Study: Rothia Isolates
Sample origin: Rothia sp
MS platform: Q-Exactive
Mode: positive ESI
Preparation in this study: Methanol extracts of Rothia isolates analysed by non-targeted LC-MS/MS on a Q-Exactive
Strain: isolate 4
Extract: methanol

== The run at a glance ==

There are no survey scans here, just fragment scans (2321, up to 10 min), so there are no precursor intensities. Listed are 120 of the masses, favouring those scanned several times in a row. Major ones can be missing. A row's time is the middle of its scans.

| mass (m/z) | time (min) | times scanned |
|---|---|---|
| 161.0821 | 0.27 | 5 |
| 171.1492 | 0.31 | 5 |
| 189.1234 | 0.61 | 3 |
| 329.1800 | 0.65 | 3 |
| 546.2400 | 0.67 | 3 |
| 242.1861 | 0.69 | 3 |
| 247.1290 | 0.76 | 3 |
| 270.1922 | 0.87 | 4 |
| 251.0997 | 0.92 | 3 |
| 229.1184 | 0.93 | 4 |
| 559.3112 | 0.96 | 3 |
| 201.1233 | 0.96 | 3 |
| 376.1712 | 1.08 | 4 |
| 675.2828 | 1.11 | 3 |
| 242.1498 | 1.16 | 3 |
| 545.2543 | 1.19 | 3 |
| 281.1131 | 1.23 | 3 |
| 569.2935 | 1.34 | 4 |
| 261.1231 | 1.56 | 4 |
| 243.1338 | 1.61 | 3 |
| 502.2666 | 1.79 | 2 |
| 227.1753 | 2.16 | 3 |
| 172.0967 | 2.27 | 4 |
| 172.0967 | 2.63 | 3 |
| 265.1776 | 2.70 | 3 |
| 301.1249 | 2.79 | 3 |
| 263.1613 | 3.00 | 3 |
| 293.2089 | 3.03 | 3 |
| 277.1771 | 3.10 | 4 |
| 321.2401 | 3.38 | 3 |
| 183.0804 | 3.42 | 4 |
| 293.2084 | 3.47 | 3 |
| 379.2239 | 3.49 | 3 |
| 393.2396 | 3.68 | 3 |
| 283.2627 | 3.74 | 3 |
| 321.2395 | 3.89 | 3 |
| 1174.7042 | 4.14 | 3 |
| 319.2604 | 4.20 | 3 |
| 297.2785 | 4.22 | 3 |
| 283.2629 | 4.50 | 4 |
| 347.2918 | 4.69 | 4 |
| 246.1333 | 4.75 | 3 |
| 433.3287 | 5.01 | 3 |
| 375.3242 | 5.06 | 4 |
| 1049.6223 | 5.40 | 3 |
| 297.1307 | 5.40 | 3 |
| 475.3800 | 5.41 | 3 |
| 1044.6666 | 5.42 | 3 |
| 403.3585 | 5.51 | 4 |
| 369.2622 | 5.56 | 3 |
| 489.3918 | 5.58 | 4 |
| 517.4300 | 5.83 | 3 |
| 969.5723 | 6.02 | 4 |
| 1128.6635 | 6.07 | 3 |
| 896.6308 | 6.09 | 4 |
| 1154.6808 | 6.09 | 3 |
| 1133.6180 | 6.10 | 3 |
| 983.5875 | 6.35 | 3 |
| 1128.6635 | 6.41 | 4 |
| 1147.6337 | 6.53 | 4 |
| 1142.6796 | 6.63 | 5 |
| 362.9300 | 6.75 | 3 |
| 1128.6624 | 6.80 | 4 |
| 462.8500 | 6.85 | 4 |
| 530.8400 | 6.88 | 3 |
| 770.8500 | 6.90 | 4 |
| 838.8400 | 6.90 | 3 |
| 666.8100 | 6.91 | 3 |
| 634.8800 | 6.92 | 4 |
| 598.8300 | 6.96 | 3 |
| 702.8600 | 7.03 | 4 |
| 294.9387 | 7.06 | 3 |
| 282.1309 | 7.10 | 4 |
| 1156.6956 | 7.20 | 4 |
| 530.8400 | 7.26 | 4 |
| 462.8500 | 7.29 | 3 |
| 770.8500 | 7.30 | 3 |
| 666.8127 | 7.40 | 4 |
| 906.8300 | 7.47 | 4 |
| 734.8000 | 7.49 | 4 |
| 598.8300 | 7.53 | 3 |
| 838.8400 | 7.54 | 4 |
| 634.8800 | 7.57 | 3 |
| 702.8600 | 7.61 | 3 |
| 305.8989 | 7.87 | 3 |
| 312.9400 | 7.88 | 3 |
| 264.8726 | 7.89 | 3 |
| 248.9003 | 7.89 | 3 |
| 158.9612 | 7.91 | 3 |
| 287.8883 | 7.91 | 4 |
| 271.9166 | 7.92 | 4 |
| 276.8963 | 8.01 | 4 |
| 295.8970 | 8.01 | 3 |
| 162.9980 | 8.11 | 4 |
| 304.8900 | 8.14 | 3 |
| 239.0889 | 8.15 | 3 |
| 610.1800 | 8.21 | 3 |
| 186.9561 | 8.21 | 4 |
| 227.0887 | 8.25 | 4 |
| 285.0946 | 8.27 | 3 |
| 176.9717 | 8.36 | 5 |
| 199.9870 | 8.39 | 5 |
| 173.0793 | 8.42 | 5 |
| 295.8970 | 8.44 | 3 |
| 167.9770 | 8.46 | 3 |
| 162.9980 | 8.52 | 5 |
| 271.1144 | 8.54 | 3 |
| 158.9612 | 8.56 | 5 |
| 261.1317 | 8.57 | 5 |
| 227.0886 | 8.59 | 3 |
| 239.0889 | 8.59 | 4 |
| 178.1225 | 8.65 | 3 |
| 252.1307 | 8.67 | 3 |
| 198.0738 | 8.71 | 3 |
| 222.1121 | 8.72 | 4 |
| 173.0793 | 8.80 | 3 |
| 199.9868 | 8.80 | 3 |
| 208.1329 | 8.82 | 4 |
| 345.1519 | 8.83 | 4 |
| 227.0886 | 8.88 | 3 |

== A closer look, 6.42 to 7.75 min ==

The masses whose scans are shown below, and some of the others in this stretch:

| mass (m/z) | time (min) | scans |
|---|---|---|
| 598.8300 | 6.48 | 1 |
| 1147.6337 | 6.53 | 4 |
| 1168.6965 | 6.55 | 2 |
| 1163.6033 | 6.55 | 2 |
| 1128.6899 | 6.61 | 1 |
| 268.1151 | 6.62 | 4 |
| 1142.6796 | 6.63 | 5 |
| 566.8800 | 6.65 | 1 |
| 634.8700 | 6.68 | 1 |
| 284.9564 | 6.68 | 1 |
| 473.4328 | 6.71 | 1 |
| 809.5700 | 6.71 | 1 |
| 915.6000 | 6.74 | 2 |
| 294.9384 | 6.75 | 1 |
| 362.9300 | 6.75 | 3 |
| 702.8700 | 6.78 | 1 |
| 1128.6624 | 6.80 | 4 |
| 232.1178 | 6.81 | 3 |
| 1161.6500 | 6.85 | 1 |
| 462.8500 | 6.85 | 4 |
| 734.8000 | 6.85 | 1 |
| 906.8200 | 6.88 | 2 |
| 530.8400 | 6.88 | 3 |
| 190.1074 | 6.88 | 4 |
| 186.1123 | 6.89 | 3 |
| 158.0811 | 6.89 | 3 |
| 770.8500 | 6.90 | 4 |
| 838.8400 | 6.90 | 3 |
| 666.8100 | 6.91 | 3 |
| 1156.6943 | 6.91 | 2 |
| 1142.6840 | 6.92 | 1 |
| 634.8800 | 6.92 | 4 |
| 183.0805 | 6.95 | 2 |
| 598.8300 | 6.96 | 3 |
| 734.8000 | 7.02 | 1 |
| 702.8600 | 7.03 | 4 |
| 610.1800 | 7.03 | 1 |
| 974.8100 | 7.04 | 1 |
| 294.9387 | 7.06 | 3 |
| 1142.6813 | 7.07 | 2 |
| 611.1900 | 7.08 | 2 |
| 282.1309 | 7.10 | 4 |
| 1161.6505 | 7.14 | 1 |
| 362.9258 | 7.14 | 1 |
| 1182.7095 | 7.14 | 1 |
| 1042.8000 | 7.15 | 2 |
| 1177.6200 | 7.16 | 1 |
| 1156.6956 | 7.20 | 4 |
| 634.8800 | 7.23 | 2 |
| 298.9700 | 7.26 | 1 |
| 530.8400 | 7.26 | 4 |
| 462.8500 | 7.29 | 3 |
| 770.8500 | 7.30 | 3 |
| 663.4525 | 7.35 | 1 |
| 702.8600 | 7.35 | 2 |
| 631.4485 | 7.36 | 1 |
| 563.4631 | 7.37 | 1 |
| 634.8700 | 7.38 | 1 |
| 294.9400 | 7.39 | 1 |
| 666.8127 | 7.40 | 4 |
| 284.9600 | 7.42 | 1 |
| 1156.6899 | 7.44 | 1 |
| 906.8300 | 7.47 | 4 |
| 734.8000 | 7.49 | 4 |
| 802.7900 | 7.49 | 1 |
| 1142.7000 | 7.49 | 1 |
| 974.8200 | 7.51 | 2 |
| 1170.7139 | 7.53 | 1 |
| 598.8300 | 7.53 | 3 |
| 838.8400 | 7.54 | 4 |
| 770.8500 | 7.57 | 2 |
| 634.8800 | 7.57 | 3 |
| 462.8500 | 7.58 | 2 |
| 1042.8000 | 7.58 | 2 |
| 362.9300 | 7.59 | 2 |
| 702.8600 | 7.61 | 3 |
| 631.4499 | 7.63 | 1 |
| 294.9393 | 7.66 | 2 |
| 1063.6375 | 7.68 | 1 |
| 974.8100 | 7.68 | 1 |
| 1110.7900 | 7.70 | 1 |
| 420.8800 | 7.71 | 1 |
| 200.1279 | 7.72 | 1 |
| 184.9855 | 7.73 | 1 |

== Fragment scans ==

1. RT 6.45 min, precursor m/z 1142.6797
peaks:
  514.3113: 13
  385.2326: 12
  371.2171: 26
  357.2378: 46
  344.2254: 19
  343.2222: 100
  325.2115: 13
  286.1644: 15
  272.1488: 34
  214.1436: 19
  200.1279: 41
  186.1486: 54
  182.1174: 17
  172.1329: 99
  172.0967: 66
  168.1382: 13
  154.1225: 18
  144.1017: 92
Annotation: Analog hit: valinomycin | CC1OC(=O)C(C(C)C)NC(=O)C(C(C)C)OC(=O)C(C(C)C)NC(=O)C(C)OC(=O)C(C(C)C)NC(=O)C(C(C)C)OC(=O)C(C(C)C)NC(=O)C(C)OC(=O)C(C(C)C)NC(=O)C(C(C)C)OC(=O)C(C(C)C)NC1=O | [M+NH4]+ | delta +14.0157 | +CH2. Formula C55H92N6O18, [M+NH4]+. Treat the relationship as a lead only.
Annotated peaks: 144.1017: C7H14NO2+ | 154.1225: C9H16NO+ | 168.1382: C10H18NO+ | 172.0967: C8H14NO3+ | 172.1329: C9H18NO2+ | 182.1174: C10H16NO2+ | 186.1486: C10H20NO2+ | 200.1279: C10H18NO3+ | 214.1436: C11H20NO3+ | 272.1488: C13H22NO5+ | 286.1644: C14H24NO5+ | 325.2115: C17H29N2O4+ | 343.2222: C17H31N2O5+ | 357.2378: C18H33N2O5+ | 371.2171: C18H31N2O6+ | 385.2326: C19H33N2O6+

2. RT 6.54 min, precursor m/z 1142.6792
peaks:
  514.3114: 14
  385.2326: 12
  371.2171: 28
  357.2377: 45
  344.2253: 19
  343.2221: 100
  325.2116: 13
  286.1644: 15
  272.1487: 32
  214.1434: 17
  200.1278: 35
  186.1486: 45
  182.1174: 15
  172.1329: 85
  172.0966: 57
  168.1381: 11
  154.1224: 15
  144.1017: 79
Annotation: Level 3: related to the [M+NH4]+ ion of valinomycin, CC1OC(=O)C(C(C)C)NC(=O)C(C(C)C)OC(=O)C(C(C)C)NC(=O)C(C)OC(=O)C(C(C)C)NC(=O)C(C(C)C)OC(=O)C(C(C)C)NC(=O)C(C)OC(=O)C(C(C)C)NC(=O)C(C(C)C)OC(=O)C(C(C)C)NC1=O, with +CH2 (+14.0157 Da). Ion C55H96N7O18+, neutral C55H92N6O18. Treat the relationship as a lead only.
Annotated peaks: 144.1017: C7H14NO2+ | 154.1224: C9H16NO+ | 168.1381: C10H18NO+ | 172.0966: C8H14NO3+ | 172.1329: C9H18NO2+ | 182.1174: C10H16NO2+ | 186.1486: C10H20NO2+ | 200.1278: C10H18NO3+ | 214.1434: C11H20NO3+ | 272.1487: C13H22NO5+ | 286.1644: C14H24NO5+ | 325.2116: C17H29N2O4+ | 343.2221: C17H31N2O5+ | 357.2377: C18H33N2O5+ | 371.2171: C18H31N2O6+ | 385.2326: C19H33N2O6+

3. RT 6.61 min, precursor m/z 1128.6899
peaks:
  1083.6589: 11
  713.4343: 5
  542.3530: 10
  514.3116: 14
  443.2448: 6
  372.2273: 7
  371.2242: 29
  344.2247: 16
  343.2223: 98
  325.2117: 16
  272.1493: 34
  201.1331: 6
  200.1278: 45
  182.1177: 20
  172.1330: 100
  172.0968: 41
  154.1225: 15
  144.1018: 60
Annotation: Fragments with one fitting formula: 172.1330 C9H18NO2+, 172.0968 C8H14NO3+, 154.1225 C9H16NO+, 144.1018 C7H14NO2+.

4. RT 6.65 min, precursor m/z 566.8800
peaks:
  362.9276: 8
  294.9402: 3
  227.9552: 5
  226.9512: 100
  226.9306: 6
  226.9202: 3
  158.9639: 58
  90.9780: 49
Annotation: Reads as inorganic or metal-containing ion. Estimated probability 0.80.

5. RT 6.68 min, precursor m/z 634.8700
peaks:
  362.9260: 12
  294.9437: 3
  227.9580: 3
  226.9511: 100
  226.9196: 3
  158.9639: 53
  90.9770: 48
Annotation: Reads as inorganic or metal-containing ion. Estimated probability 0.80.

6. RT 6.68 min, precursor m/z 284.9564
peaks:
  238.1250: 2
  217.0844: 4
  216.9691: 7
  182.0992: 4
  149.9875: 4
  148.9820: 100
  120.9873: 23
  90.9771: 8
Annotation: Reads as inorganic or metal-containing ion. Estimated probability 0.80.

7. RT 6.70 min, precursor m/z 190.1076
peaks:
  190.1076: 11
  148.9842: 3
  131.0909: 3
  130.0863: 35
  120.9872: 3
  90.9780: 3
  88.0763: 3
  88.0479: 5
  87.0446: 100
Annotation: The ion is C8H16NO4+. Estimated probability 0.97. Likely class: Carboxylic acids and derivatives.
Annotated peaks: 87.0446: C4H7O2+ | 130.0863: C6H12NO2+ (C2H4O2 lost) | 190.1076: precursor

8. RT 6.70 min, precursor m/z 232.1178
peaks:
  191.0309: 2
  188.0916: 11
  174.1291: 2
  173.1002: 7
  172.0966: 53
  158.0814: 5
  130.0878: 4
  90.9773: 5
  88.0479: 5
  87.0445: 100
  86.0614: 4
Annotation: C10H18NO5+; most likely C10H17NO5 as [M+H]+. No structure assigned. Estimated probability 0.97. Likely class: Carboxylic acids and derivatives.
Annotated peaks: 87.0445: C4H7O2+ | 158.0814: C7H12NO3+ (C3H6O2 lost) | 172.0966: C8H14NO3+ (C2H4O2 lost) | 188.0916: C8H14NO4+ (C2H4O lost)
Candidates for C10H17NO5 [M+H]+, with the chance of each: 2-[acetyl(2-acetyloxyethyl)amino]ethyl acetate, CC(=O)OCCN(CCOC(C)=O)C(C)=O (0.47) | something else (0.53)

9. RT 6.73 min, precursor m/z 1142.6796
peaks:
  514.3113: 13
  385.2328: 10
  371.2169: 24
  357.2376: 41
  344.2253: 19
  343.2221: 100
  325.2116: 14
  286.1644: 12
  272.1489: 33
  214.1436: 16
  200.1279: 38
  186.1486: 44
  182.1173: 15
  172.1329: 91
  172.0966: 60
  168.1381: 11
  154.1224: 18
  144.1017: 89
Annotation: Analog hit: valinomycin | CC1OC(=O)C(C(C)C)NC(=O)C(C(C)C)OC(=O)C(C(C)C)NC(=O)C(C)OC(=O)C(C(C)C)NC(=O)C(C(C)C)OC(=O)C(C(C)C)NC(=O)C(C)OC(=O)C(C(C)C)NC(=O)C(C(C)C)OC(=O)C(C(C)C)NC1=O | [M+NH4]+ | delta +14.0157 | +CH2. So [M+NH4]+ of C55H92N6O18. Treat the relationship as a lead only.
Annotated peaks: 144.1017: C7H14NO2+ | 154.1224: C9H16NO+ | 168.1381: C10H18NO+ | 172.0966: C8H14NO3+ | 172.1329: C9H18NO2+ | 182.1173: C10H16NO2+ | 186.1486: C10H20NO2+ | 200.1279: C10H18NO3+ | 214.1436: C11H20NO3+ | 272.1489: C13H22NO5+ | 286.1644: C14H24NO5+ | 325.2116: C17H29N2O4+ | 343.2221: C17H31N2O5+ | 357.2376: C18H33N2O5+ | 371.2169: C18H31N2O6+ | 385.2328: C19H33N2O6+

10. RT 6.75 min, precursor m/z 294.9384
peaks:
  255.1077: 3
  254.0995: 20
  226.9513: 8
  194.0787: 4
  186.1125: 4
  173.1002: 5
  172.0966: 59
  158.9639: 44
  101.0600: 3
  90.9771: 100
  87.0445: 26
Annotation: Reads as salt cluster ion. Estimated probability 0.80.

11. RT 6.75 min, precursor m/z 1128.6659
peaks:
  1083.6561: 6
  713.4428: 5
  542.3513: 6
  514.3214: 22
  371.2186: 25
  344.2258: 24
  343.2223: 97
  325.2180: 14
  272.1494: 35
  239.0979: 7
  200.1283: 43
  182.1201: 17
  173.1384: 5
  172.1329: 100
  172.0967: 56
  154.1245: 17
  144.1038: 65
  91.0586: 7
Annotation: Tentative: valinomycin (C54H90N6O18, [M+NH4]+), CC1OC(=O)C(C(C)C)NC(=O)C(C(C)C)OC(=O)C(C(C)C)NC(=O)C(C)OC(=O)C(C(C)C)NC(=O)C(C(C)C)OC(=O)C(C(C)C)NC(=O)C(C)OC(=O)C(C(C)C)NC(=O)C(C(C)C)OC(=O)C(C(C)C)NC1=O, or a close isomer. Class: Organic acids and derivatives > Peptidomimetics.
Annotated peaks: 172.0967: C8H14NO3+ | 172.1329: C9H18NO2+ | 200.1283: C10H18NO3+ | 272.1494: C13H22NO5+ | 343.2223: C17H31N2O5+

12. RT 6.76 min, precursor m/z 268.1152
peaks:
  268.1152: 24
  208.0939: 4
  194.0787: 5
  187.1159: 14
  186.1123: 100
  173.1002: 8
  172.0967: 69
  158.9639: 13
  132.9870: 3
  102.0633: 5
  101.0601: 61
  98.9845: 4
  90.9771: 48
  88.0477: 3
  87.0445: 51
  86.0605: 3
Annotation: C11H19NNaO5+; most likely C11H19NO5 as [M+Na]+. No structure assigned. Estimated probability 0.81. Likely class: Carboxylic acids and derivatives. Another ion of the same compound would help confirm this.
Annotated peaks: 87.0445: C4H7O2+ | 101.0601: C5H9O2+ | 172.0967: C8H14NO3+ (C3H5NaO2 lost) | 186.1123: C9H16NO3+ (C2H3NaO2 lost) | 194.0787: C8H13NNaO3+ (C3H6O2 lost) | 208.0939: C9H15NNaO3+ (C2H4O2 lost) | 268.1152: precursor

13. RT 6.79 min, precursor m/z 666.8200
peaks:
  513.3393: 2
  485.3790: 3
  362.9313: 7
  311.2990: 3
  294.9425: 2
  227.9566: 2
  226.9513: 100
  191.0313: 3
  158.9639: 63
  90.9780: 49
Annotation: Reads as inorganic or metal-containing ion. Estimated probability 0.80.

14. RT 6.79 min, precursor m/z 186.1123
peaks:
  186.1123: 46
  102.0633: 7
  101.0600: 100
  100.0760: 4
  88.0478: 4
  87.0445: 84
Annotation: The ion is C9H16NO3+. Estimated probability 0.99.
Annotated peaks: 87.0445: C4H7O2+ (C5H9NO lost) | 100.0760: C5H10NO+ (C4H6O2 lost) | 101.0600: C5H9O2+ (C4H7NO lost) | 186.1123: precursor

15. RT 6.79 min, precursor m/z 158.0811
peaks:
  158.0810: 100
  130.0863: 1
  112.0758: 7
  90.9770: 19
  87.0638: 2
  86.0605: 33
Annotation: The ion is C7H12NO3+. Estimated probability 1.00.
Annotated peaks: 86.0605: C4H8NO+ (C3H4O2 lost) | 112.0758: C6H10NO+ (CH2O2 lost) | 158.0810: precursor

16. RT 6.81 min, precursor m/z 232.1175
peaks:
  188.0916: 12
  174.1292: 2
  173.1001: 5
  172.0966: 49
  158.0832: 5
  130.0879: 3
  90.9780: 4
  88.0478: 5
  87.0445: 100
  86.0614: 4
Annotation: C10H18NO5+; most likely C10H17NO5 as [M+H]+. No structure assigned. Estimated probability 0.97. Likely class: Carboxylic acids and derivatives.
Annotated peaks: 87.0445: C4H7O2+ | 172.0966: C8H14NO3+ (C2H4O2 lost) | 188.0916: C8H14NO4+ (C2H4O lost)
Candidates for C10H17NO5 [M+H]+, with the chance of each: 2-[acetyl(2-acetyloxyethyl)amino]ethyl acetate, CC(=O)OCCN(CCOC(C)=O)C(C)=O (0.47) | something else (0.53)

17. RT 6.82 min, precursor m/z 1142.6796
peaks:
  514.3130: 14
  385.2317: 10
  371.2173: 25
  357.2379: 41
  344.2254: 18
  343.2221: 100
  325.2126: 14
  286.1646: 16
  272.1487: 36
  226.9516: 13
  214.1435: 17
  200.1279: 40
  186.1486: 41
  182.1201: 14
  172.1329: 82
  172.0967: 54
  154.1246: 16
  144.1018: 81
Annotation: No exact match. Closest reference: valinomycin, CC1OC(=O)C(C(C)C)NC(=O)C(C(C)C)OC(=O)C(C(C)C)NC(=O)C(C)OC(=O)C(C(C)C)NC(=O)C(C(C)C)OC(=O)C(C(C)C)NC(=O)C(C)OC(=O)C(C(C)C)NC(=O)C(C(C)C)OC(=O)C(C(C)C)NC1=O ([M+NH4]+ 1128.6650), shifted by +14.0157 (+CH2). So [M+NH4]+ of C55H92N6O18. The link is tentative.
Annotated peaks: 144.1018: C7H14NO2+ | 172.0967: C8H14NO3+ | 172.1329: C9H18NO2+ | 186.1486: C10H20NO2+ | 200.1279: C10H18NO3+ | 214.1435: C11H20NO3+ | 272.1487: C13H22NO5+ | 286.1646: C14H24NO5+ | 343.2221: C17H31N2O5+ | 357.2379: C18H33N2O5+ | 371.2173: C18H31N2O6+

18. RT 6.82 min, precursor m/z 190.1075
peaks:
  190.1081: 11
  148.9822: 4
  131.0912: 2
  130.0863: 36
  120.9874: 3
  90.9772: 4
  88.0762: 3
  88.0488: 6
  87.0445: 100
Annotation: The ion is C8H16NO4+. Estimated probability 0.97. Likely class: Carboxylic acids and derivatives.
Annotated peaks: 87.0445: C4H7O2+ | 130.0863: C6H12NO2+ (C2H4O2 lost) | 190.1081: precursor

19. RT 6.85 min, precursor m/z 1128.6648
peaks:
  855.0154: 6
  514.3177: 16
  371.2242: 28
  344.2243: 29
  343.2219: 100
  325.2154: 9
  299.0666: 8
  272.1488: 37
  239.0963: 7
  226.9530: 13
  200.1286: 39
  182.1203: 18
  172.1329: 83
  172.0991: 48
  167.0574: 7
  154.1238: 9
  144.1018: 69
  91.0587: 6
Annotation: Tentative: valinomycin (C54H90N6O18, [M+NH4]+), CC1OC(=O)C(C(C)C)NC(=O)C(C(C)C)OC(=O)C(C(C)C)NC(=O)C(C)OC(=O)C(C(C)C)NC(=O)C(C(C)C)OC(=O)C(C(C)C)NC(=O)C(C)OC(=O)C(C(C)C)NC(=O)C(C(C)C)OC(=O)C(C(C)C)NC1=O, or a close isomer. (Organic acids and derivatives / Peptidomimetics).
Annotated peaks: 144.1018: C7H14NO2+ | 172.0991: C11H12N2+• | 172.1329: C9H18NO2+ | 200.1286: C10H18NO3+ | 272.1488: C13H22NO5+ | 325.2154: C22H29O2+ | 343.2219: C17H31N2O5+

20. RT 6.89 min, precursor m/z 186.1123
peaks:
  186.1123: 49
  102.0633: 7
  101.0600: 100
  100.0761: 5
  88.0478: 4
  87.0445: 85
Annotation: The ion is C9H16NO3+. Estimated probability 0.99.
Annotated peaks: 87.0445: C4H7O2+ (C5H9NO lost) | 100.0761: C5H10NO+ (C4H6O2 lost) | 101.0600: C5H9O2+ (C4H7NO lost) | 186.1123: precursor

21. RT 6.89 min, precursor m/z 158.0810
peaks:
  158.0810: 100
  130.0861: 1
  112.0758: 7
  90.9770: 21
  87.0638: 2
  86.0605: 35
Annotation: The ion is C7H12NO3+. Estimated probability 1.00.
Annotated peaks: 86.0605: C4H8NO+ (C3H4O2 lost) | 112.0758: C6H10NO+ (CH2O2 lost) | 158.0810: precursor

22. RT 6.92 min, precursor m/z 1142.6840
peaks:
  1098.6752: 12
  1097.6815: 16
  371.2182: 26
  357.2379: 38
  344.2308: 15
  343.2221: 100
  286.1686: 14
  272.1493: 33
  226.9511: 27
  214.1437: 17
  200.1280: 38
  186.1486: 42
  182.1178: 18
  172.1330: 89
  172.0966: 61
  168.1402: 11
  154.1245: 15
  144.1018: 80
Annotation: C55H96N7O18+; most likely C55H92N6O18 as [M+NH4]+. No structure assigned. Estimated probability 0.82. Likely class: Peptidomimetics.
Annotated peaks: 144.1018: C7H14NO2+ | 172.0966: C8H14NO3+ | 172.1330: C9H18NO2+ | 182.1178: C10H16NO2+ | 186.1486: C10H20NO2+ | 200.1280: C10H18NO3+ | 214.1437: C11H20NO3+ | 272.1493: C13H22NO5+ | 286.1686: C17H22N2O2+• | 343.2221: C17H31N2O5+ | 357.2379: C18H33N2O5+ | 1097.6815: C54H95N7O16+•

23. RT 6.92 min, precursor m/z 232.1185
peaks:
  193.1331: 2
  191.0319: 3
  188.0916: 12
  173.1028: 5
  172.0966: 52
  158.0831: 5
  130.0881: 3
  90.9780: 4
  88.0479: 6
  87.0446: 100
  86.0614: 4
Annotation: C10H18NO5+; most likely C10H17NO5 as [M+H]+. No structure assigned. Estimated probability 0.97.
Annotated peaks: 87.0446: C4H7O2+ | 172.0966: C8H14NO3+ (C2H4O2 lost) | 188.0916: C8H14NO4+ (C2H4O lost)
Candidates for C10H17NO5 [M+H]+, with the chance of each: 2-[acetyl(2-acetyloxyethyl)amino]ethyl acetate, CC(=O)OCCN(CCOC(C)=O)C(C)=O (0.47) | something else (0.53)

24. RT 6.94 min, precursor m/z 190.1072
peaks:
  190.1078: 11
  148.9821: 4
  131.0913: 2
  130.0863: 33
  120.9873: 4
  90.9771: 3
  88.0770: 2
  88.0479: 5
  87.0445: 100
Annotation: The ion is C8H16NO4+. Estimated probability 0.97. Likely class: Carboxylic acids and derivatives.
Annotated peaks: 87.0445: C4H7O2+ | 130.0863: C6H12NO2+ (C2H4O2 lost) | 190.1078: precursor

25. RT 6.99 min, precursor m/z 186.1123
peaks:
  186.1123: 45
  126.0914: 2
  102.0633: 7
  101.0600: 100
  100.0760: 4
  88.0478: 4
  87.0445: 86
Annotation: The ion is C9H16NO3+. Estimated probability 0.99.
Annotated peaks: 87.0445: C4H7O2+ (C5H9NO lost) | 100.0760: C5H10NO+ (C4H6O2 lost) | 101.0600: C5H9O2+ (C4H7NO lost) | 186.1123: precursor

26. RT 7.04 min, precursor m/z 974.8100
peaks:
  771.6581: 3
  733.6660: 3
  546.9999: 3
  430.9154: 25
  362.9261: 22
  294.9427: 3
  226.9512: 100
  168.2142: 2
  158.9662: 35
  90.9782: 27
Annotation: Reads as salt cluster ion. Estimated probability 0.88.

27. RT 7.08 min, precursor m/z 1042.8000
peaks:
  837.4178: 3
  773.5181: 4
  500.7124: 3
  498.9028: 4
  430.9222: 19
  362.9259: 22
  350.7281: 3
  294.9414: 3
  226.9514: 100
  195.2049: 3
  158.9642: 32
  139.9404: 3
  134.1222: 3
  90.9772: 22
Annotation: Reads as salt cluster ion. Estimated probability 0.90.

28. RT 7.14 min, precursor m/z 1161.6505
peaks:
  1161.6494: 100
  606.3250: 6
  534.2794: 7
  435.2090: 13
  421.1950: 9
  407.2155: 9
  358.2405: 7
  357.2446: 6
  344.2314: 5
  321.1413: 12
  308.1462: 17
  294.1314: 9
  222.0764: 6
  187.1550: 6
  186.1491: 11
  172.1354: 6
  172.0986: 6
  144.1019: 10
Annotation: C56H94N6NaO18+; most likely C56H94N6O18 as [M+Na]+. No structure assigned. Another ion of the same compound would help confirm this. Estimated probability 0.81.
Annotated peaks: 144.1019: C7H14NO2+ | 172.0986: C11H12N2+• | 186.1491: C10H20NO2+ | 187.1550: C8H19N4O+ | 222.0764: C11H12NO4+ | 344.2314: C18H31N3NaO2+ | 357.2446: C12H33N6O6+ | 358.2405: C25H30N2+• | 1161.6494: precursor

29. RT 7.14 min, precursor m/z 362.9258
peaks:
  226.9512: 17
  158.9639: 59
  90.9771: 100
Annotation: Reads as salt cluster ion. Estimated probability 0.94.

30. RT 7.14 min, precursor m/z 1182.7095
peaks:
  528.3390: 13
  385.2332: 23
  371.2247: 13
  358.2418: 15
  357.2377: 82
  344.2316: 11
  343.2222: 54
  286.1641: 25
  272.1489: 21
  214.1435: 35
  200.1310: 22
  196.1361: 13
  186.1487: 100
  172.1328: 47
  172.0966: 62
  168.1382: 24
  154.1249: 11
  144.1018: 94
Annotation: Ion formula probably C58H100N7O18+. Estimated probability 0.78.
Annotated peaks: 144.1018: C7H14NO2+ | 168.1382: C10H18NO+ | 172.0966: C8H14NO3+ | 172.1328: C9H18NO2+ | 186.1487: C10H20NO2+ | 200.1310: C13H16N2+• | 214.1435: C11H20NO3+ | 272.1489: C13H22NO5+ | 286.1641: C14H24NO5+ | 343.2222: C17H31N2O5+ | 357.2377: C18H33N2O5+ | 371.2247: C12H31N6O7+

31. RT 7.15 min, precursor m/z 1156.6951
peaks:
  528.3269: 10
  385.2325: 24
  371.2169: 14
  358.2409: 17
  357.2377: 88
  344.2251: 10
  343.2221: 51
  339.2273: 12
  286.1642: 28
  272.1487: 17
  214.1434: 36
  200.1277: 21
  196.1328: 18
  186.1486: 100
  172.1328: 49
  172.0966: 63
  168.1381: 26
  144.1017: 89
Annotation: Elutes with scan 28, and together they fit one molecule, C56H94N6O18, as [M+Na]+ there and [M+NH4]+ here. That would make the ion C56H98N7O18+.
Annotated peaks: 144.1017: C7H14NO2+ | 168.1381: C10H18NO+ | 172.0966: C8H14NO3+ | 172.1328: C9H18NO2+ | 186.1486: C10H20NO2+ | 196.1328: C11H18NO2+ | 200.1277: C10H18NO3+ | 214.1434: C11H20NO3+ | 272.1487: C13H22NO5+ | 286.1642: C14H24NO5+ | 339.2273: C18H31N2O4+ | 343.2221: C17H31N2O5+ | 357.2377: C18H33N2O5+ | 371.2169: C18H31N2O6+ | 385.2325: C19H33N2O6+

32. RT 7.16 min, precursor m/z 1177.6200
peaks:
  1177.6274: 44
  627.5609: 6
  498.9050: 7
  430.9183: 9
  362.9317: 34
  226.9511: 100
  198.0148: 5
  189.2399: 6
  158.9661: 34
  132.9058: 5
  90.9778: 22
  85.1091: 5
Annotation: Comes out with scan 28, and the two masses fit one molecule, C56H94N6O18, as [M+Na]+ there and [M+K]+ here. The ion is then C56H94KN6O18+.

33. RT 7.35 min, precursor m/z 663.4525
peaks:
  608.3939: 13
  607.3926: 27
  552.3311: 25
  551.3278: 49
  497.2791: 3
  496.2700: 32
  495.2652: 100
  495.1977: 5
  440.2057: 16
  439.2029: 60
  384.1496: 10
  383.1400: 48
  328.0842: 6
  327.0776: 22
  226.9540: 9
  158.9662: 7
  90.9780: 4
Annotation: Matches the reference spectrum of Tris(2,4-di-tert-butylphenyl)phosphate. Formula C42H63O4P, ion [M+H]+, structure CC(C)(C)c1ccc(OP(=O)(Oc2ccc(C(C)(C)C)cc2C(C)(C)C)Oc2ccc(C(C)(C)C)cc2C(C)(C)C)c(C(C)(C)C)c1.
Annotated peaks: 327.0776: C18H16O4P+ | 383.1400: C22H24O4P+ | 384.1496: C22H25O4P+• | 439.2029: C26H32O4P+ | 495.2652: C30H40O4P+ | 551.3278: C34H48O4P+ | 607.3926: C38H56O4P+ (C4H8 lost)

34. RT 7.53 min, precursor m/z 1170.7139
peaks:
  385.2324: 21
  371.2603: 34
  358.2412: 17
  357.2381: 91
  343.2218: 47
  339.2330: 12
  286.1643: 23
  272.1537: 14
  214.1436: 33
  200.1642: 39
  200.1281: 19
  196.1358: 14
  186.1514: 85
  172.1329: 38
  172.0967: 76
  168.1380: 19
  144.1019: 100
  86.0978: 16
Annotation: C57H100N7O18+; most likely C57H96N6O18 as [M+NH4]+. No structure assigned. Estimated probability 0.97.
Annotated peaks: 144.1019: C7H14NO2+ | 168.1380: C10H18NO+ | 172.0967: C8H14NO3+ | 172.1329: C9H18NO2+ | 200.1281: C10H18NO3+ | 200.1642: C11H22NO2+ | 214.1436: C11H20NO3+ | 286.1643: C14H24NO5+ | 339.2330: C23H31O2+ | 343.2218: C17H31N2O5+ | 357.2381: C18H33N2O5+ | 371.2603: C13H35N6O6+ | 385.2324: C19H33N2O6+

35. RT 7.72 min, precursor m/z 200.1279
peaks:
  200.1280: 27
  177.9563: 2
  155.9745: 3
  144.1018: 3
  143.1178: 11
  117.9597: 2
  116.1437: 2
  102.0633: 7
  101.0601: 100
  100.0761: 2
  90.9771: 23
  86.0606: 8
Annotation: The ion is C10H18NO3+. Estimated probability 0.98.
Annotated peaks: 86.0606: C4H8NO+ | 101.0601: C5H9O2+ (C5H9NO lost) | 200.1280: precursor

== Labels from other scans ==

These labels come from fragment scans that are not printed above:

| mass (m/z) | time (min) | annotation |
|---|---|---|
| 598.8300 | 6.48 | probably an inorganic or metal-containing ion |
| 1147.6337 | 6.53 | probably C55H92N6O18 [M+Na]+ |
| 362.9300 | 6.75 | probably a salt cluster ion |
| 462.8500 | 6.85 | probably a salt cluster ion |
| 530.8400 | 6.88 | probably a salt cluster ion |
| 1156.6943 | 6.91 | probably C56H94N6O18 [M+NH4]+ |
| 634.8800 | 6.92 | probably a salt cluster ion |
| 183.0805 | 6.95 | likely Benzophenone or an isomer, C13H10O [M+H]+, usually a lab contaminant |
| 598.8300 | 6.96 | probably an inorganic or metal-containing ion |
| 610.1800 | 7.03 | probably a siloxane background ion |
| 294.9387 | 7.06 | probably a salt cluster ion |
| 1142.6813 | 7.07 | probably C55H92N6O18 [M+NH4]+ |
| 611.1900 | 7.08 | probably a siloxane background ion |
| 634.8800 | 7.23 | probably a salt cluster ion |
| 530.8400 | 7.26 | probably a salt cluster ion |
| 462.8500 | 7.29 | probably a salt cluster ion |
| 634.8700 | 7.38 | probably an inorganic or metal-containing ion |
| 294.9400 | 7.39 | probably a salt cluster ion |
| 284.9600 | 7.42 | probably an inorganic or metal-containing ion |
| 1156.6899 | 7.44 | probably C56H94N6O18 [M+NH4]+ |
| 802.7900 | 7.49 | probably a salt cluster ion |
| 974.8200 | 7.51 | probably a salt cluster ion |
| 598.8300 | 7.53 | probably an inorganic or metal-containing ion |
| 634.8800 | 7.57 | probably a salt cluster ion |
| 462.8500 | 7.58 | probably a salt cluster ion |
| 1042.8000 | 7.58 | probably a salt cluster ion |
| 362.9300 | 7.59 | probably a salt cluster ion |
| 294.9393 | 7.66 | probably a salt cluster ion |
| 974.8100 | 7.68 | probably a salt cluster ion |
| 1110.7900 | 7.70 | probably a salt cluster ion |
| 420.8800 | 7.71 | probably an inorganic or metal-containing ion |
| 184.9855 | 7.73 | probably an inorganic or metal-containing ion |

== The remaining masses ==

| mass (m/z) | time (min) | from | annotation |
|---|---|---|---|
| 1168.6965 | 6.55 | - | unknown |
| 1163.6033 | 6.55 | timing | probably [M+K]+ of the molecule that gives 1147.6337 (C55H92N6O18) |
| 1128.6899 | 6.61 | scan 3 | unknown |
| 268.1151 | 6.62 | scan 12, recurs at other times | probably C11H19NO5 [M+Na]+ (perhaps background, or a peak's tail) |
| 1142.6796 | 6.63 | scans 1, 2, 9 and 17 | probably C55H92N6O18 [M+NH4]+ |
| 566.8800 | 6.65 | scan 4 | probably an inorganic or metal-containing ion |
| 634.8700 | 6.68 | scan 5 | probably an inorganic or metal-containing ion |
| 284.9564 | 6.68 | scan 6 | probably an inorganic or metal-containing ion |
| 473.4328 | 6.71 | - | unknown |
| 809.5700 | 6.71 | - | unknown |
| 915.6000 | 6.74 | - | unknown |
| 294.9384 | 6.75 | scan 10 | probably a salt cluster ion |
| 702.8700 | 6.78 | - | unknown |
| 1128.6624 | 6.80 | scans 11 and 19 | tentatively valinomycin or an isomer, C54H90N6O18 [M+NH4]+ |
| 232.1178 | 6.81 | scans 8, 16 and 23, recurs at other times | probably C10H17NO5 [M+H]+ (perhaps background, or a peak's tail) |
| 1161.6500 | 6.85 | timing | probably [M+Na]+ of the molecule that gives 1156.6943 (C56H94N6O18) |
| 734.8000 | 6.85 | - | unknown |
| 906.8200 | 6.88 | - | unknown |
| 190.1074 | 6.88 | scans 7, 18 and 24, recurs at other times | C8H16NO4+ (perhaps background, or a peak's tail) |
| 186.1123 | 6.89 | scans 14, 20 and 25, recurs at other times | C9H16NO3+ (perhaps background, or a peak's tail) |
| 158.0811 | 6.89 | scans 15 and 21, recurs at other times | C7H12NO3+ (perhaps background, or a peak's tail) |
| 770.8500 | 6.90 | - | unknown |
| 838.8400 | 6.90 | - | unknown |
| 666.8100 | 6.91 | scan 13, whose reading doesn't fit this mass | unknown |
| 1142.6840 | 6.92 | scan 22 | probably C55H92N6O18 [M+NH4]+ |
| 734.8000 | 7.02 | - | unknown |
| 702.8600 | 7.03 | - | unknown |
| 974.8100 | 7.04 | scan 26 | probably a salt cluster ion |
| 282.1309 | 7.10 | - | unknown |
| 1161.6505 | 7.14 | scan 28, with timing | probably [M+Na]+ of the molecule that gives 1156.6956 (C56H94N6O18) |
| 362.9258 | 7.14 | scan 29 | probably a salt cluster ion |
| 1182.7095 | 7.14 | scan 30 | tentatively C58H100N7O18+ |
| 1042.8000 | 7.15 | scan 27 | probably a salt cluster ion |
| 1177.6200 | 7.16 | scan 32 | tentatively C56H94KN6O18+ |
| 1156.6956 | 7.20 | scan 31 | probably C56H94N6O18 [M+NH4]+ |
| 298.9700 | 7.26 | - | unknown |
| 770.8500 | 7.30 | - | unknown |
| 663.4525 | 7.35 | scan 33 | putatively Tris(2,4-di-tert-butylphenyl)phosphate, C42H63O4P [M+H]+, usually a lab contaminant |
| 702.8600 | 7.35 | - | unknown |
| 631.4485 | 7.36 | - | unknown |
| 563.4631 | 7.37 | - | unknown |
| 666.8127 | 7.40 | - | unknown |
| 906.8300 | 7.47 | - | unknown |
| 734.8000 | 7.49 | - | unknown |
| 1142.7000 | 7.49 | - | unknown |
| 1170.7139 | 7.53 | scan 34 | probably C57H96N6O18 [M+NH4]+ |
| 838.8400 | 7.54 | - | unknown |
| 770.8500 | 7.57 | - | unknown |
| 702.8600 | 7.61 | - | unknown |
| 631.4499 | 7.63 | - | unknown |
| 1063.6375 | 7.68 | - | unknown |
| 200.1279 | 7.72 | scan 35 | C10H18NO3+ |

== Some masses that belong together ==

- At 6.53 min, 2 masses probably come from one molecule, C55H92N6O18: 1147.6337 [M+Na]+ and 1163.6033 [M+K]+.
- At 6.91 min, 2 masses probably come from one molecule, C56H94N6O18: 1156.6943 [M+NH4]+ and 1161.6500 [M+Na]+.
- At 7.20 min, 2 masses probably come from one molecule, C56H94N6O18: 1156.6956 [M+NH4]+ and 1161.6505 [M+Na]+.